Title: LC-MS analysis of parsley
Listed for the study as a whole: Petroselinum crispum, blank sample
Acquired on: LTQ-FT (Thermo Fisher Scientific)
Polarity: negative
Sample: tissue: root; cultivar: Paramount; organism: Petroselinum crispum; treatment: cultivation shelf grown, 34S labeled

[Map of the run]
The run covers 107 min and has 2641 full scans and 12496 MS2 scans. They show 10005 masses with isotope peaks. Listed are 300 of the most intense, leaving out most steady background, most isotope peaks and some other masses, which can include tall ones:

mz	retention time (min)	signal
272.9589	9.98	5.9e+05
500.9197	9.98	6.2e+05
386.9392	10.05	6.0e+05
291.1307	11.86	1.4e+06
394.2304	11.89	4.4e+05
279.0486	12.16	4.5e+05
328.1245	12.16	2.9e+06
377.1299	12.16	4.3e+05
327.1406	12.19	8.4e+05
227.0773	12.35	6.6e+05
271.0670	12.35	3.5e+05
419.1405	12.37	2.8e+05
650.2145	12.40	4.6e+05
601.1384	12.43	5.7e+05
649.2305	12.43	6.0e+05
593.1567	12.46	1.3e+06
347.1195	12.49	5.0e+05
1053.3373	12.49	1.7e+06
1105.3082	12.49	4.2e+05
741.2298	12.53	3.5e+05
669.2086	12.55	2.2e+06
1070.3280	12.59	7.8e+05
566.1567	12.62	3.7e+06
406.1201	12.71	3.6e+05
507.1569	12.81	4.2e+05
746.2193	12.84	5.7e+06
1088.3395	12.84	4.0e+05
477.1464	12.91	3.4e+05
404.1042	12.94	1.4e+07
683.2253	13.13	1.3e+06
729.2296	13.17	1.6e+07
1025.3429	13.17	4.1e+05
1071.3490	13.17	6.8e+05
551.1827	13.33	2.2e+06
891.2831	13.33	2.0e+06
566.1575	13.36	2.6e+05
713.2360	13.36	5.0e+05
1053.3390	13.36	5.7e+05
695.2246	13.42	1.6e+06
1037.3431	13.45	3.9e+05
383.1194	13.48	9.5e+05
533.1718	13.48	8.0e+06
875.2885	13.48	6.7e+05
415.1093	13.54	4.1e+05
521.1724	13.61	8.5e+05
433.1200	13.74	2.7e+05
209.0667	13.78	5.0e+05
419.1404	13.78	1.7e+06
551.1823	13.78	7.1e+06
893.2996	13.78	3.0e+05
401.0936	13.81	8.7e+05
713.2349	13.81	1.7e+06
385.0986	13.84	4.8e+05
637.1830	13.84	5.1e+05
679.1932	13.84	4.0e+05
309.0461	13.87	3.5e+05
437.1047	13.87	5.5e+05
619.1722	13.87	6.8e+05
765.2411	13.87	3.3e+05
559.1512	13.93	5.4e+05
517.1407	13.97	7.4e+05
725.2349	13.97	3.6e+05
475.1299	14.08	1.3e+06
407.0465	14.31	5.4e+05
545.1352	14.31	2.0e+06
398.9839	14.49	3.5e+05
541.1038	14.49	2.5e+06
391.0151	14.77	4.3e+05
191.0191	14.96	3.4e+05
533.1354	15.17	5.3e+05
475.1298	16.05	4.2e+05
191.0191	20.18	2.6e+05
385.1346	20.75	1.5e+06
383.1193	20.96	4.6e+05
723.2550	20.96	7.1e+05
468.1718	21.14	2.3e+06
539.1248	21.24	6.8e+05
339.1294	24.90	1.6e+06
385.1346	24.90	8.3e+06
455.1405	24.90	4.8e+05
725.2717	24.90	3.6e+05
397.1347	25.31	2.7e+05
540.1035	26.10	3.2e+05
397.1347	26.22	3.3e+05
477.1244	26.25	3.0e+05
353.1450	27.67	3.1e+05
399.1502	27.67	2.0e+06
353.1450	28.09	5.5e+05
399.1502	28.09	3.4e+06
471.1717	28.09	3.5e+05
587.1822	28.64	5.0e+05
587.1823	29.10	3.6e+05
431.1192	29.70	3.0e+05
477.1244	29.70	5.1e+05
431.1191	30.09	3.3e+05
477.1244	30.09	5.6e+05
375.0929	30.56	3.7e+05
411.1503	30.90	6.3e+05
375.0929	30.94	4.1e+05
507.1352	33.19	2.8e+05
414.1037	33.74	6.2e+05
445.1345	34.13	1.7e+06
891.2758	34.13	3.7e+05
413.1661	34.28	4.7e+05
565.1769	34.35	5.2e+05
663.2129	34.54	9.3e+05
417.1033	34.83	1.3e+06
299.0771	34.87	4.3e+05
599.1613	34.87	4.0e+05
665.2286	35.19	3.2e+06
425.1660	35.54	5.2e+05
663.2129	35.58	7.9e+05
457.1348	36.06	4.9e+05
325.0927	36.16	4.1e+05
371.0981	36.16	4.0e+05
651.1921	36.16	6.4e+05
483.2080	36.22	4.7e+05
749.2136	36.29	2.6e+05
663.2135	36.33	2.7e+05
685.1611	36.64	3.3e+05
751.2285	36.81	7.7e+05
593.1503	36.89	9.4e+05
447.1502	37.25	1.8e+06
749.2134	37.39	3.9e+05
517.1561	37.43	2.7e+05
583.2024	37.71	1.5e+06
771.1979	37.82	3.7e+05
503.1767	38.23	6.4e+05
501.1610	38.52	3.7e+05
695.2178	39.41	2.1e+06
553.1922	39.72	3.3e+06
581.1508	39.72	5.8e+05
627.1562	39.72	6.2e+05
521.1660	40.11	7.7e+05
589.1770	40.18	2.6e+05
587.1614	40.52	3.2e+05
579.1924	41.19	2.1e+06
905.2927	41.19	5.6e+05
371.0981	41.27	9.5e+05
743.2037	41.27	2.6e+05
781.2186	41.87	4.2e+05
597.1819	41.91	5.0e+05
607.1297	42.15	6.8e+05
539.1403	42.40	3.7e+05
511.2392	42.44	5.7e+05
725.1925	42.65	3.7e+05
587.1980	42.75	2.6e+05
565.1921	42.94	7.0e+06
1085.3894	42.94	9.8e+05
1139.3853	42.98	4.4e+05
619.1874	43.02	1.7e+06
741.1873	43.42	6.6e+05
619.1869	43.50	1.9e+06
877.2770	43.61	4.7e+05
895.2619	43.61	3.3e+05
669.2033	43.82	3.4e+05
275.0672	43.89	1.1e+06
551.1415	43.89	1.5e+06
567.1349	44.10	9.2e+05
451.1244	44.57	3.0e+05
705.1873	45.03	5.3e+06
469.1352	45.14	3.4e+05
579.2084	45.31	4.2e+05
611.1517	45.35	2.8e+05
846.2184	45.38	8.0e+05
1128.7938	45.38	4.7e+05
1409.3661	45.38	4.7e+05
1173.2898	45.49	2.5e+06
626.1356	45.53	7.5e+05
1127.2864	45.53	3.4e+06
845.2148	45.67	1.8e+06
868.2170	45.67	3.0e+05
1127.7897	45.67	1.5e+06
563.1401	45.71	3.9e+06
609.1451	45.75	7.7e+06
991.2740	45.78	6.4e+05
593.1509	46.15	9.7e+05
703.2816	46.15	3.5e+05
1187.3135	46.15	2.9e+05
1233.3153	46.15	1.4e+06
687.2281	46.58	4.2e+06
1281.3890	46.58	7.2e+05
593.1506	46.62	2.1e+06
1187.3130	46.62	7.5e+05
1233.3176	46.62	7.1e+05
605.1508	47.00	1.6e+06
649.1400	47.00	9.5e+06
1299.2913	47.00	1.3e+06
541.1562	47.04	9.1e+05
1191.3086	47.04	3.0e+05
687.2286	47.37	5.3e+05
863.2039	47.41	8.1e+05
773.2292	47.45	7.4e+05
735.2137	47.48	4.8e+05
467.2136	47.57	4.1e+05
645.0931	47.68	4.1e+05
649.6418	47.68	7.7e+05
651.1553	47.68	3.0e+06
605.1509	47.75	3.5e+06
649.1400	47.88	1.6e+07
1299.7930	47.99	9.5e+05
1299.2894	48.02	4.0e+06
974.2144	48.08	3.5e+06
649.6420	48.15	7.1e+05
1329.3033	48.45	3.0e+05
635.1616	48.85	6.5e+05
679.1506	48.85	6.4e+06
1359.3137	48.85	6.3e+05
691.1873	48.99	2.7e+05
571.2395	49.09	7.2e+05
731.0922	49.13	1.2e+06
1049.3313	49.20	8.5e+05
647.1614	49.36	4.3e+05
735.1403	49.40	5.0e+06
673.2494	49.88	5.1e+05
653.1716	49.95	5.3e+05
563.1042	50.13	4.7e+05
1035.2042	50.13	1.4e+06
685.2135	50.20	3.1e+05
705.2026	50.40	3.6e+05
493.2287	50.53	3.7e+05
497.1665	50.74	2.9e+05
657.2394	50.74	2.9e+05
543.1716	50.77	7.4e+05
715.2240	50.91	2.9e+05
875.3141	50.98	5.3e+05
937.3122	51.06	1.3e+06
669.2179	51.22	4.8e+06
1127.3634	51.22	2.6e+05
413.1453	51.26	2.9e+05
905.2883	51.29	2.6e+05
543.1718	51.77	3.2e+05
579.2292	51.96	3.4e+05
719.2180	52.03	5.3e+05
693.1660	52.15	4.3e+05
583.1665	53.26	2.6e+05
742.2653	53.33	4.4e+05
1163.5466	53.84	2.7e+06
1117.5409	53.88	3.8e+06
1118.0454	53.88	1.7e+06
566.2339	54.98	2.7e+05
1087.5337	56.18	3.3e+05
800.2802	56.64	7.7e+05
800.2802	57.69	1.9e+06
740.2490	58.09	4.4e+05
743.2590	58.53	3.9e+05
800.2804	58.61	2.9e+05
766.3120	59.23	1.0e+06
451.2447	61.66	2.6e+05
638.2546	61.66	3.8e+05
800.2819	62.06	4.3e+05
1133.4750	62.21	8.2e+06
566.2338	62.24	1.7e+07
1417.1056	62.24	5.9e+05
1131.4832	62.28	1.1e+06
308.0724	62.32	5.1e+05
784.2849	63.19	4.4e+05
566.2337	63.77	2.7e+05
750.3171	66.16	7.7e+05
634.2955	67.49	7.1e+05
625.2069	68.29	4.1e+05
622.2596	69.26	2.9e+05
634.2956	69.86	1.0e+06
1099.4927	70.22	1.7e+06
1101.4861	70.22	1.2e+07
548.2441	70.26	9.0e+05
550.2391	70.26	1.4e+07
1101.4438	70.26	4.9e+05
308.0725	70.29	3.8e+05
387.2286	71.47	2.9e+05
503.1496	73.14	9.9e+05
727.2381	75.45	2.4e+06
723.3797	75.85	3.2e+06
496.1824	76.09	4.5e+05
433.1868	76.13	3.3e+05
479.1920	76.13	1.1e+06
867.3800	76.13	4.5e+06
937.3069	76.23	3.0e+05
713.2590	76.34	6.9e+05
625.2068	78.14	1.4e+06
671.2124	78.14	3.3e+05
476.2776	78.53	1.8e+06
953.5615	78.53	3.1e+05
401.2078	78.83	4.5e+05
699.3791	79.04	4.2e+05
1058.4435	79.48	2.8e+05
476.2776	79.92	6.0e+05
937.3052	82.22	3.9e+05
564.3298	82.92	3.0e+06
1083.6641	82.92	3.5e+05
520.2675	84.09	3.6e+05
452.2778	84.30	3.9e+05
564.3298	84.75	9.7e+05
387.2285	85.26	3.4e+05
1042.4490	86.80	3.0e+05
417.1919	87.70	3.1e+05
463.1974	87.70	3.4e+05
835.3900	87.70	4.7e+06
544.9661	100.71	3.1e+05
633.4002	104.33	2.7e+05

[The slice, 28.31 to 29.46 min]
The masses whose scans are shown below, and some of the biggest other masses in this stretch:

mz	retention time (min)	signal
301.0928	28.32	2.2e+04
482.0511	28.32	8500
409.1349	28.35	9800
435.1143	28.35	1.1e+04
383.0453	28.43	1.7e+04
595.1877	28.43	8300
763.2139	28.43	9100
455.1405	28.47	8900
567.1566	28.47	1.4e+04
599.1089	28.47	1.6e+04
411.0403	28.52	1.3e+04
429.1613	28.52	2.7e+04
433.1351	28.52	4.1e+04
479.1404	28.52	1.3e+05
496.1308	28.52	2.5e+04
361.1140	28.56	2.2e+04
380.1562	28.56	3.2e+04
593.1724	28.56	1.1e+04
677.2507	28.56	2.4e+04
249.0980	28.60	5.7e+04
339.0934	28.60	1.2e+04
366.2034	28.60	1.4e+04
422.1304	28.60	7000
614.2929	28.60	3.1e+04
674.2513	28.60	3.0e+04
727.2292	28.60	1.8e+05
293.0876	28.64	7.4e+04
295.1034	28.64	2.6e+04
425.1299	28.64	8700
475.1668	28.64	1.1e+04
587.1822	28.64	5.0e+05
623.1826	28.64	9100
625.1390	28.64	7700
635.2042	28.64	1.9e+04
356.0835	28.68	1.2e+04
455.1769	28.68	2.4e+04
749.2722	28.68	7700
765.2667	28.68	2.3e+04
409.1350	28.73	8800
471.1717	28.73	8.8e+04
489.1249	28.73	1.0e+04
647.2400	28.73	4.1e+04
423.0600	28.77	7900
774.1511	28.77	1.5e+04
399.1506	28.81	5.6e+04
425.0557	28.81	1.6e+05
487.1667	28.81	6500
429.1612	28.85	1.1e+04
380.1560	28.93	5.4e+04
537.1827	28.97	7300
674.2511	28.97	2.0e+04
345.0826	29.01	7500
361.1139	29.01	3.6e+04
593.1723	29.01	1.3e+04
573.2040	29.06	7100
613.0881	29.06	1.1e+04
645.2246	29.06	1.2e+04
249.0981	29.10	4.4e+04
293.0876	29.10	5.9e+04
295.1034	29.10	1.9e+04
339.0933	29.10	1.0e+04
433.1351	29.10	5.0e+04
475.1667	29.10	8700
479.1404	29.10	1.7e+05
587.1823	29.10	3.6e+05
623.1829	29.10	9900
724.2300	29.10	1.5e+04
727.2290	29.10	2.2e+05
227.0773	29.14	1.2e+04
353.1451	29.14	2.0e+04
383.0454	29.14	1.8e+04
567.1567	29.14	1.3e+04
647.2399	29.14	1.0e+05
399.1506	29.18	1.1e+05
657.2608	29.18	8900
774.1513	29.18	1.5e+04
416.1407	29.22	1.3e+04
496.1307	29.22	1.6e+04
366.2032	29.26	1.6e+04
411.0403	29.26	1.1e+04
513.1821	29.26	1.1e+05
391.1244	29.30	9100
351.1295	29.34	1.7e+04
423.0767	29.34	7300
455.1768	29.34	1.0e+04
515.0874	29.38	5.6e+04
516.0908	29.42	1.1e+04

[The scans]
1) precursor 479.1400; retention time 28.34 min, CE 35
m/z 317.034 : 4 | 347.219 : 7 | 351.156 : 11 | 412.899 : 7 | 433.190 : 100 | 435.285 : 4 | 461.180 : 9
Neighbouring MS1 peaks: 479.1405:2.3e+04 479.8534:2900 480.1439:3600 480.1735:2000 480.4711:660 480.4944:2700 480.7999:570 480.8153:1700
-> Ion formula probably C19H27O14-. This ion alone may not settle the call. Some main peaks are unassigned, so the spectrum may be mixed.

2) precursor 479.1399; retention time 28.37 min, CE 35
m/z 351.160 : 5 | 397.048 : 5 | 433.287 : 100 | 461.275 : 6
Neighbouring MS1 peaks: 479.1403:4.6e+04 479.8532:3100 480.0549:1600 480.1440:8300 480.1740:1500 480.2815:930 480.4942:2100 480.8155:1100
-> Ion formula probably C19H27O14-. This ion alone may not settle the call. Some main peaks are unassigned, so the spectrum may be mixed.

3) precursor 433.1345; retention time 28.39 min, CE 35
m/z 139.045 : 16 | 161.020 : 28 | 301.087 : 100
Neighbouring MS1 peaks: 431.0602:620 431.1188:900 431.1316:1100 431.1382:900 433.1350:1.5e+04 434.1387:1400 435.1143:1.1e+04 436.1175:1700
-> Comes out with scan 1, and the two masses fit one molecule, C18H26O12, as [M+HCOO]- there and [M-H]- here. The ion is then C18H25O12-.

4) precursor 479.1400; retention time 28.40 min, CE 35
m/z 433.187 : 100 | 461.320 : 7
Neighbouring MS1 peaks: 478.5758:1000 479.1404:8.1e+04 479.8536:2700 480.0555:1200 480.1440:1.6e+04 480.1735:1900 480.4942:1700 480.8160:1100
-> Ion formula probably C19H27O14-. This ion alone may not settle the call. Some main peaks are unassigned, so the spectrum may be mixed.

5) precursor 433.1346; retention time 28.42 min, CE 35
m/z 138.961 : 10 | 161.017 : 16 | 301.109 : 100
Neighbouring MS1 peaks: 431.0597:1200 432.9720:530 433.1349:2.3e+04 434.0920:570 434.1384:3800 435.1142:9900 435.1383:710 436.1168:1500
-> Appears at about the same time as scan 1, and together they fit one molecule, C18H26O12, as [M+HCOO]- there and [M-H]- here. The ion is then C18H25O12-.
Peak assignments:
- 301.109 C17H17O5-

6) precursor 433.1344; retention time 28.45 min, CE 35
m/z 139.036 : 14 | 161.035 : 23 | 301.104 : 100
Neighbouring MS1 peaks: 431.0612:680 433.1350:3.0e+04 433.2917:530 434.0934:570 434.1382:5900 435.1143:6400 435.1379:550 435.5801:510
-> Comes out with scan 1, and together they fit one molecule, C18H26O12, as [M+HCOO]- there and [M-H]- here. So this ion is probably C18H25O12-.

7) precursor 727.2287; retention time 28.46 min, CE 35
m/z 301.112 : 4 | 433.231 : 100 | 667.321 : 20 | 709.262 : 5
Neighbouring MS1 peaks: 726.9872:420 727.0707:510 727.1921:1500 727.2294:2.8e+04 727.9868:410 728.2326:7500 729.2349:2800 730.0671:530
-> Tentative formulas, best first: C23H44N4O20P- 0.42.

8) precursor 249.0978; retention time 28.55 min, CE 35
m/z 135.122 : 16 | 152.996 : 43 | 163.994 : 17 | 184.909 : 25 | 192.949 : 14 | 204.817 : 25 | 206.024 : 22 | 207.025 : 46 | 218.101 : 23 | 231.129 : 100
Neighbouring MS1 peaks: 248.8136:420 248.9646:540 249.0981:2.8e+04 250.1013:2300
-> Ion formula probably C10H17O7-. This ion alone may not settle the call. Some main peaks are unassigned, so the spectrum may be mixed.

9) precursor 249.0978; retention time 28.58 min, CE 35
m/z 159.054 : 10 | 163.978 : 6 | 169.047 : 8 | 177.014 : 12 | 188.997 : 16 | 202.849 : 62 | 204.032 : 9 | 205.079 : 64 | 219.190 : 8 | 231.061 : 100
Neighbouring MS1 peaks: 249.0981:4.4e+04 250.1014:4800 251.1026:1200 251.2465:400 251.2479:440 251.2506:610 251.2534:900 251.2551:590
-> Ion formula probably C10H17O7-. Some main peaks are unassigned, so the spectrum may be mixed.

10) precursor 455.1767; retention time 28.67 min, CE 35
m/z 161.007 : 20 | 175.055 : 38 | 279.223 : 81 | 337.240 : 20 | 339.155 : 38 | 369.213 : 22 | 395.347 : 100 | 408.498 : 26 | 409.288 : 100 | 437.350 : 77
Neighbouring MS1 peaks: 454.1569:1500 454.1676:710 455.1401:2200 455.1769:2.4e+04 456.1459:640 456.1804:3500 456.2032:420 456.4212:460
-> Ion formula probably C18H31O13-. This ion alone may not settle the call. Some main peaks are unassigned, so the spectrum may be mixed.

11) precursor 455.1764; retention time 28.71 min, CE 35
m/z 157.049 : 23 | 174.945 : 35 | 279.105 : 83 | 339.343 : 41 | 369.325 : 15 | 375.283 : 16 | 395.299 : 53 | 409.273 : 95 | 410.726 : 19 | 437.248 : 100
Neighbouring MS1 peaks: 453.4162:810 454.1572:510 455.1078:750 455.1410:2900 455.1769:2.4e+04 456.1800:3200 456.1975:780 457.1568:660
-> Ion formula probably C18H31O13-. This ion alone may not settle the call. Some main peaks are unassigned, so the spectrum may be mixed.

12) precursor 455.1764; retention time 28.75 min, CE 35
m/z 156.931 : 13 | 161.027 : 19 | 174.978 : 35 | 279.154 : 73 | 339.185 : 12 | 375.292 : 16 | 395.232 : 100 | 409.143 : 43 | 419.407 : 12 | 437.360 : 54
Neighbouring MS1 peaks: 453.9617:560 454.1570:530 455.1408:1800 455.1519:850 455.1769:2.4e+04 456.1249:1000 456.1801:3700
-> Ion formula probably C18H31O13-. This ion alone may not settle the call. Some main peaks are unassigned, so the spectrum may be mixed.

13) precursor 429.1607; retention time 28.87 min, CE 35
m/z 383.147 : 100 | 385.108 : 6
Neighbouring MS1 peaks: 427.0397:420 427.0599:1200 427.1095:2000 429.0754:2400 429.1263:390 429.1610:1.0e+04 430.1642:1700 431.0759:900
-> Not annotated.

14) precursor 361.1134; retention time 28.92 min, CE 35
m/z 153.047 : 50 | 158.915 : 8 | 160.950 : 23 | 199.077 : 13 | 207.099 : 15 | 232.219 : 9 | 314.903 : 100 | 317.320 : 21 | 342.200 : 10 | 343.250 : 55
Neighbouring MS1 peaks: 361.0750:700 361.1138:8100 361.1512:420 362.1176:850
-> Ion formula probably C15H21O10-. This scan alone may not settle the call. Some main peaks are unassigned, so the spectrum may be mixed.

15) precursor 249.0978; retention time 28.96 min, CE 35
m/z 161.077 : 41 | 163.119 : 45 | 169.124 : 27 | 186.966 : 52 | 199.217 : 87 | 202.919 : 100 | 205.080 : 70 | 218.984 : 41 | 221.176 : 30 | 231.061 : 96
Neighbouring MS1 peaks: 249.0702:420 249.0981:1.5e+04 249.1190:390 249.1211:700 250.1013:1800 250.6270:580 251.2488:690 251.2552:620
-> Ion formula probably C10H17O7-. This ion alone may not settle the call. Some main peaks are unassigned, so the spectrum may be mixed.

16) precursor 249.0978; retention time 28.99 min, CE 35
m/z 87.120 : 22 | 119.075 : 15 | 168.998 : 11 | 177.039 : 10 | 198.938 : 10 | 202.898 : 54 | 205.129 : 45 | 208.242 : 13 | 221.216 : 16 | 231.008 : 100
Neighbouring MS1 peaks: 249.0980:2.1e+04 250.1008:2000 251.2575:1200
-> Ion formula probably C10H17O7-. This ion alone may not settle the call. Some main peaks are unassigned, so the spectrum may be mixed.

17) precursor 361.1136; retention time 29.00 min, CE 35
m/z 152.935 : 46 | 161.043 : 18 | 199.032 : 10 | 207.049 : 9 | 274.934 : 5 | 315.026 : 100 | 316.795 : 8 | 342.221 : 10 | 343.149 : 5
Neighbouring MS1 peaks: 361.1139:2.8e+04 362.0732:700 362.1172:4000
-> Ion formula probably C15H21O10-. This scan alone may not settle the call. Some main peaks are unassigned, so the spectrum may be mixed.

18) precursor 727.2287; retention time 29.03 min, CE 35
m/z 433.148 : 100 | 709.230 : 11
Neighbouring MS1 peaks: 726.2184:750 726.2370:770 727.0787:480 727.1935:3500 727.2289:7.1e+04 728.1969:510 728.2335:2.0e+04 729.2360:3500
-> Tentative formulas, best first: C23H44N4O20P- 0.44.

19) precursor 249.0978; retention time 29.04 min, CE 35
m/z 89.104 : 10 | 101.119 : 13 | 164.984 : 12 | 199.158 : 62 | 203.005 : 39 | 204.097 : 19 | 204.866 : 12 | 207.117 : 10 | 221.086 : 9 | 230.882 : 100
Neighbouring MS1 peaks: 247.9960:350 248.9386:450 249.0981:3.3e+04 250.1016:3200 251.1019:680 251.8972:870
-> Ion formula probably C10H17O7-. This ion alone may not settle the call. Some main peaks are unassigned, so the spectrum may be mixed.

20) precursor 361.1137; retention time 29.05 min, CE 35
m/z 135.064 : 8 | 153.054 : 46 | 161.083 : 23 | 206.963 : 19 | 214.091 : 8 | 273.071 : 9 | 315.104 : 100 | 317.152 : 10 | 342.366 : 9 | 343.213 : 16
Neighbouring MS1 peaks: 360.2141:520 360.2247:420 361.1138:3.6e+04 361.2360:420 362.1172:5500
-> Ion formula probably C15H21O10-.

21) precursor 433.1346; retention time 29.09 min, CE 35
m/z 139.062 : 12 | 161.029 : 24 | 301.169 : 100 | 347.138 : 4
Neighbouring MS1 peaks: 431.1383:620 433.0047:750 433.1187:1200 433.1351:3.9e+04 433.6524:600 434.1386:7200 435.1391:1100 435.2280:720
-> Ion formula probably C18H25O12-. This scan alone may not settle the call. Some main peaks are unassigned, so the spectrum may be mixed.

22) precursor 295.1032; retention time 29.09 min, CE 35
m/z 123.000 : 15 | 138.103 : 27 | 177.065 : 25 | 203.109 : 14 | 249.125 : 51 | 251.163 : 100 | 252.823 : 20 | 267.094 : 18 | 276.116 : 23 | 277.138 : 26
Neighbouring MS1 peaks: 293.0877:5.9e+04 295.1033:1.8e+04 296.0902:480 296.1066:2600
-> Unassigned.

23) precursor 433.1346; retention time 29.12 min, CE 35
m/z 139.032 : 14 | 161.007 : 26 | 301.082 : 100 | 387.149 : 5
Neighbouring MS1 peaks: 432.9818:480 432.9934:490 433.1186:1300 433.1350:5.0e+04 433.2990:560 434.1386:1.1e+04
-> Ion formula probably C18H25O12-. This scan alone may not settle the call. Some main peaks are unassigned, so the spectrum may be mixed.

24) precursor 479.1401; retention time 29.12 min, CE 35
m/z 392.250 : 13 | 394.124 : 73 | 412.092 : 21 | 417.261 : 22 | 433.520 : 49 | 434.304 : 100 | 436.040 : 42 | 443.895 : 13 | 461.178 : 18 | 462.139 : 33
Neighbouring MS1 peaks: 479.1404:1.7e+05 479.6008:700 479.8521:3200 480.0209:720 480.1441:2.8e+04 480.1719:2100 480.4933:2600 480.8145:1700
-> Ion formula probably C19H27O14-. This ion alone may not settle the call. Some main peaks are unassigned, so the spectrum may be mixed.

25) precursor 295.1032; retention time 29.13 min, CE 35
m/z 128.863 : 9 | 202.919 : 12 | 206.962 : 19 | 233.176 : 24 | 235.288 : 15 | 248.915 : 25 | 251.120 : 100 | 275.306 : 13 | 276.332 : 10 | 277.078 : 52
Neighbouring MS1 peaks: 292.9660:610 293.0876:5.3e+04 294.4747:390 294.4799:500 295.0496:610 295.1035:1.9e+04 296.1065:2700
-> Ion formula probably C11H19O9-. This ion alone may not settle the call. Some main peaks are unassigned, so the spectrum may be mixed.

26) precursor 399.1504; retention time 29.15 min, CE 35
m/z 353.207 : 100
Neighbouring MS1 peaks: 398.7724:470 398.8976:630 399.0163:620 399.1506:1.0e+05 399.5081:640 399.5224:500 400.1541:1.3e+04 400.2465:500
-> The ion is C15H27O12-. This scan alone may not settle the call. Some main peaks are unassigned, so the spectrum may be mixed.

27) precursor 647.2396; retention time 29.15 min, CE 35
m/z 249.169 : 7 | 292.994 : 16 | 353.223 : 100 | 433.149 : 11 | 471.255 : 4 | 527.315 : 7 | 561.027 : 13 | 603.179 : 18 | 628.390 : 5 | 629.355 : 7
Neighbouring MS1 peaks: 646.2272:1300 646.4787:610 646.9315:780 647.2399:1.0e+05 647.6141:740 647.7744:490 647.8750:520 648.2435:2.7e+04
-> Tentative formulas, best first: C30H39N4O10S- 0.12.

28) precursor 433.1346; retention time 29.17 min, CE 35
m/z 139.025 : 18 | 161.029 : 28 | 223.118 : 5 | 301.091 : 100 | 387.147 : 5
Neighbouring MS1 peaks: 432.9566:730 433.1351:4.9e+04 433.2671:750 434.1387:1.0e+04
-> Ion formula probably C18H25O12-.

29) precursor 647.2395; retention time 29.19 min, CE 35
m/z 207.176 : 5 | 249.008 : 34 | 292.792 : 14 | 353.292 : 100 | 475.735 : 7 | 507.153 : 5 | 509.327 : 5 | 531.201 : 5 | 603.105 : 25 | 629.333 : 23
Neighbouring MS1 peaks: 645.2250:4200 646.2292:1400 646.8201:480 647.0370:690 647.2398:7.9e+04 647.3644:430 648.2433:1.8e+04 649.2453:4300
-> Tentative formulas, best first: C30H39N4O10S- 0.09.

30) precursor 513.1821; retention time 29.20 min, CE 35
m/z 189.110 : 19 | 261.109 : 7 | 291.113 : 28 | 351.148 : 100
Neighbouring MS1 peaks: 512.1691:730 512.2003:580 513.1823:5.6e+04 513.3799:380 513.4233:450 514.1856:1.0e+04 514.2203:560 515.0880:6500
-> Tentative formulas, best first: C28H28F3N2O2S- 0.52. The first would be C28H29F3N2O2S as [M-H]-.

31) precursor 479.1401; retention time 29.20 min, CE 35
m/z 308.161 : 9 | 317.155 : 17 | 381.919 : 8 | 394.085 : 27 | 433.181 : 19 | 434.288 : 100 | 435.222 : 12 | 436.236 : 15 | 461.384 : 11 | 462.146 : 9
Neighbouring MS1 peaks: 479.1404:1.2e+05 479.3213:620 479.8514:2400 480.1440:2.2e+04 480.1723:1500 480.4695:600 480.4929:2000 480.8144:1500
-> Ion formula probably C19H27O14-. This ion alone may not settle the call. Some main peaks are unassigned, so the spectrum may be mixed.

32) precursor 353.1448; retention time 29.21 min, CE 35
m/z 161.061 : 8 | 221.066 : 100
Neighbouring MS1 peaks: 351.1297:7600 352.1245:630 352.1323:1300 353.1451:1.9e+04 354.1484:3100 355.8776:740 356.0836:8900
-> Elutes with scan 26, and the two masses fit one molecule, C14H26O10, as [M+HCOO]- there and [M-H]- here. [M-H]- of C14H26O10; a weak lead is CCCOC1OC(CO)C(O)C(O)C1OC1OCC(O)C(O)C1O or something close to it. This scan alone may not settle the call.
Peak assignments:
- 221.066 C8H13O7- (C6H12O3 lost)
- 161.061 C10H9O2-

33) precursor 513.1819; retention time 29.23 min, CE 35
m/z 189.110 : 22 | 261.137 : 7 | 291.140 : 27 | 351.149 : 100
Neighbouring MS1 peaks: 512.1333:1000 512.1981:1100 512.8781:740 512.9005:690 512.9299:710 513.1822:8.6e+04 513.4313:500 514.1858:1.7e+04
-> Tentative formulas, best first: C28H28F3N2O2S- 0.50.

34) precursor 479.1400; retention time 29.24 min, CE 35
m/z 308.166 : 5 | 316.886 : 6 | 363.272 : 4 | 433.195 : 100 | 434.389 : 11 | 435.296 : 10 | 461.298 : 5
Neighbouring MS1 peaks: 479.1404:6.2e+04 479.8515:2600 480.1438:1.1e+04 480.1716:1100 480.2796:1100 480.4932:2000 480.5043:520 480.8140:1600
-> Ion formula probably C19H27O14-. This ion alone may not settle the call. Some main peaks are unassigned, so the spectrum may be mixed.

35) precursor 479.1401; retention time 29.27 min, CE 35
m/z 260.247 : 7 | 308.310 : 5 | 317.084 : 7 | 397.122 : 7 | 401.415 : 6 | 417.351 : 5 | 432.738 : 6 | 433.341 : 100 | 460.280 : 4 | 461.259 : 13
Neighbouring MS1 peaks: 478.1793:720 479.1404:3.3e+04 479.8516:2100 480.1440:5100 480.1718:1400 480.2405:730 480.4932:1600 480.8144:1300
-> Ion formula probably C19H27O14-. This ion alone may not settle the call. Some main peaks are unassigned, so the spectrum may be mixed.

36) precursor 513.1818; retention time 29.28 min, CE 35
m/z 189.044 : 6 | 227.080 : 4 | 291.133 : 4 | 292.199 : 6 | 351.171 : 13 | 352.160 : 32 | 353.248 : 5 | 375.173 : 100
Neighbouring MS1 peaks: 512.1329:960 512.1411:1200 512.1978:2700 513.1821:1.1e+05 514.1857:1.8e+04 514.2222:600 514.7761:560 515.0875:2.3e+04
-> Tentative formulas, best first: C28H28F3N2O2S- 0.57. The first would be C28H29F3N2O2S as [M-H]-.

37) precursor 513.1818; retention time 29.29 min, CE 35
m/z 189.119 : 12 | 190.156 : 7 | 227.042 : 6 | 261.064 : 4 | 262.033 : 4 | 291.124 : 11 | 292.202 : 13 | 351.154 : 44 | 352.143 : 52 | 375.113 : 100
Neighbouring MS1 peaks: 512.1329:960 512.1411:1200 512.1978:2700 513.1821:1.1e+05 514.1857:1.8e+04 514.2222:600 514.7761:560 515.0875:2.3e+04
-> Tentative formulas, best first: C25H29N4O6S- 0.08.

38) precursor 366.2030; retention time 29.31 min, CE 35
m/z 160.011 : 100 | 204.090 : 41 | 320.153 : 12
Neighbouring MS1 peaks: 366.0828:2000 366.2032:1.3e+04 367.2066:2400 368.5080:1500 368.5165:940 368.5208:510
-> Ion formula probably C18H28N3O5-.

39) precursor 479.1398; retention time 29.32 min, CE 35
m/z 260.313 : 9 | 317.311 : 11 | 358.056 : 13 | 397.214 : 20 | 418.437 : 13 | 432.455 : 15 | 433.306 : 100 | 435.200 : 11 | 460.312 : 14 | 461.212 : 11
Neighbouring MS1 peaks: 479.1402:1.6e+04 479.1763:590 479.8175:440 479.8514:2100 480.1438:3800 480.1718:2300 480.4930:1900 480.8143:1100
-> Ion formula probably C19H27O14-. This ion alone may not settle the call. Some main peaks are unassigned, so the spectrum may be mixed.

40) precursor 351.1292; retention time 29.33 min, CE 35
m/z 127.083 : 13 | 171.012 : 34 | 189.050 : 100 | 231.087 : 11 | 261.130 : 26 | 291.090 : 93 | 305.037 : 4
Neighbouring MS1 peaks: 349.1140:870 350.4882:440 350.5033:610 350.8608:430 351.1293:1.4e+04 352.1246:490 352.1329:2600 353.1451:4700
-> Ion formula probably C14H23O10-. This scan alone may not settle the call. Some main peaks are unassigned, so the spectrum may be mixed.

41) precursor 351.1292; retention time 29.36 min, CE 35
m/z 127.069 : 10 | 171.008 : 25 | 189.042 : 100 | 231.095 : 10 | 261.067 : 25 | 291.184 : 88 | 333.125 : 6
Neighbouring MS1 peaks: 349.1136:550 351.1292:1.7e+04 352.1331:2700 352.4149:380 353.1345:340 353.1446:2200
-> Ion formula probably C14H23O10-. This scan alone may not settle the call.

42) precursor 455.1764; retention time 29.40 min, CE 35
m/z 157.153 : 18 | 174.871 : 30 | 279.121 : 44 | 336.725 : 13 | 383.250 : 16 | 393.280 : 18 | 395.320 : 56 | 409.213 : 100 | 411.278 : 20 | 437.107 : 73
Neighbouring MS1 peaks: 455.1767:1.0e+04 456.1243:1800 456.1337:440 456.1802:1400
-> The ion is C18H31O13-. This scan alone may not settle the call. Some main peaks are unassigned, so the spectrum may be mixed.

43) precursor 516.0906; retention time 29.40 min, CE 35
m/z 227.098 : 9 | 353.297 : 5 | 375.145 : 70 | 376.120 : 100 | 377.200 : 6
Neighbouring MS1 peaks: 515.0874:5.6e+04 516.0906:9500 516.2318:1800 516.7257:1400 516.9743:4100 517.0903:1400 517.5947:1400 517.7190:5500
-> Tentative formulas, best first: C23H22N3O7S2- 0.43.

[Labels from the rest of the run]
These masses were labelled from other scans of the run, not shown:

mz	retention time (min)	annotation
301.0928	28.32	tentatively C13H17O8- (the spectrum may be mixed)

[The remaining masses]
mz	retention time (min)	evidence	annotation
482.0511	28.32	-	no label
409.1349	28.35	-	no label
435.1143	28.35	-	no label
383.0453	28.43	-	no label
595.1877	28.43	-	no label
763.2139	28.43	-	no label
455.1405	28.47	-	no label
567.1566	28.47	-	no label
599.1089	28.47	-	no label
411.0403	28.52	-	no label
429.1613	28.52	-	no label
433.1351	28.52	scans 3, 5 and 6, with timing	probably [M-H]- of the molecule that gives 479.1404 (tentatively C18H26O12)
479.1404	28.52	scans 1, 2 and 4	tentatively C19H27O14- (the spectrum may be mixed), which with 433.1351 and 496.1308 fits [M+HCOO]- of C18H26O12
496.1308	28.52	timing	probably [M+NO3]- of the molecule that gives 479.1404 (tentatively C18H26O12)
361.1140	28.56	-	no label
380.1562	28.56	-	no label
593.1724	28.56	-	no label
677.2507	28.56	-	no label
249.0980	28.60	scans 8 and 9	tentatively C10H17O7- (the spectrum may be mixed)
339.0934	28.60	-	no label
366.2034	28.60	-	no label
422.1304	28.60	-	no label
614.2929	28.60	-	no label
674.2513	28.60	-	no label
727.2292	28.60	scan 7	no label
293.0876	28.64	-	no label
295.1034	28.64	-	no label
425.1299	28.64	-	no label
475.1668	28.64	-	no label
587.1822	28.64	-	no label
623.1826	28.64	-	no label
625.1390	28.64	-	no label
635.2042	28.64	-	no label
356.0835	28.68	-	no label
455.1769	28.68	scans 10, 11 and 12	tentatively C18H31O13- (the spectrum may be mixed)
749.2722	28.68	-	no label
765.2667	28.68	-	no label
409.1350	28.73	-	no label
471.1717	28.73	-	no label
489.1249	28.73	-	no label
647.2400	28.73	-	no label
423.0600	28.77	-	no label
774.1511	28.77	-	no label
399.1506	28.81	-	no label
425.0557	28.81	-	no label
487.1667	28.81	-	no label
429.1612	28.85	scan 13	no label
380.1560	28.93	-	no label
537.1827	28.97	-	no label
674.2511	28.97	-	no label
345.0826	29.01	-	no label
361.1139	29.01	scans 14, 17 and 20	tentatively C15H21O10- (the spectrum may be mixed)
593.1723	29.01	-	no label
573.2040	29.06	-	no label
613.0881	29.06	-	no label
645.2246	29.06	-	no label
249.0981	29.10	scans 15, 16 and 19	tentatively C10H17O7- (the spectrum may be mixed)
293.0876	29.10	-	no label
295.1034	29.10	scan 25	tentatively C11H19O9- (the spectrum may be mixed)
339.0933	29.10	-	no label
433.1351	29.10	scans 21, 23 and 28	tentatively C18H25O12- (the spectrum may be mixed)
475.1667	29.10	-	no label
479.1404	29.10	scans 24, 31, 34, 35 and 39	tentatively C19H27O14- (the spectrum may be mixed)
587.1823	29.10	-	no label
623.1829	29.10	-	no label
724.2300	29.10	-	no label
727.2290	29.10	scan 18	no label
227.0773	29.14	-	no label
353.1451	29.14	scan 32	tentatively CCCOC1OC(CO)C(O)C(O)C1OC1OCC(O)C(O)C1O or an isomer, C14H26O10 [M-H]-
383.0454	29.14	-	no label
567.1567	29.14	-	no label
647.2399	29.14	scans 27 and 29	no label
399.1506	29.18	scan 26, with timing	probably [M+HCOO]- of the molecule that gives 353.1451 (tentatively CCCOC1OC(CO)C(O)C(O)C1OC1OCC(O)C(O)C1O or an isomer)
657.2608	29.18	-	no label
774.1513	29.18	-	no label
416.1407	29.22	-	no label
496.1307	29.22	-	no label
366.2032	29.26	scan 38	tentatively C18H28N3O5-
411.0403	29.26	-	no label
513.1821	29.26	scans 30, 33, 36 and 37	no label
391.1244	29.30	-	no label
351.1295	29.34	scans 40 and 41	tentatively C14H23O10- (the spectrum may be mixed)
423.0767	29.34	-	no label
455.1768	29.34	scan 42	probably C18H31O13- (the spectrum may be mixed)
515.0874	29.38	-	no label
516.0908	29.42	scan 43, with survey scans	probably an isotope peak of 515.0874

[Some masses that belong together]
- At 28.52 min, 3 masses probably come from one molecule, C18H26O12: 479.1404 [M+HCOO]-, 433.1351 [M-H]- and 496.1308 [M+NO3]-.
- At 29.14 min, 2 masses probably come from one molecule, tentatively CCCOC1OC(CO)C(O)C(O)C1OC1OCC(O)C(O)C1O or an isomer (C14H26O10): 353.1451 [M-H]- and 399.1506 [M+HCOO]-.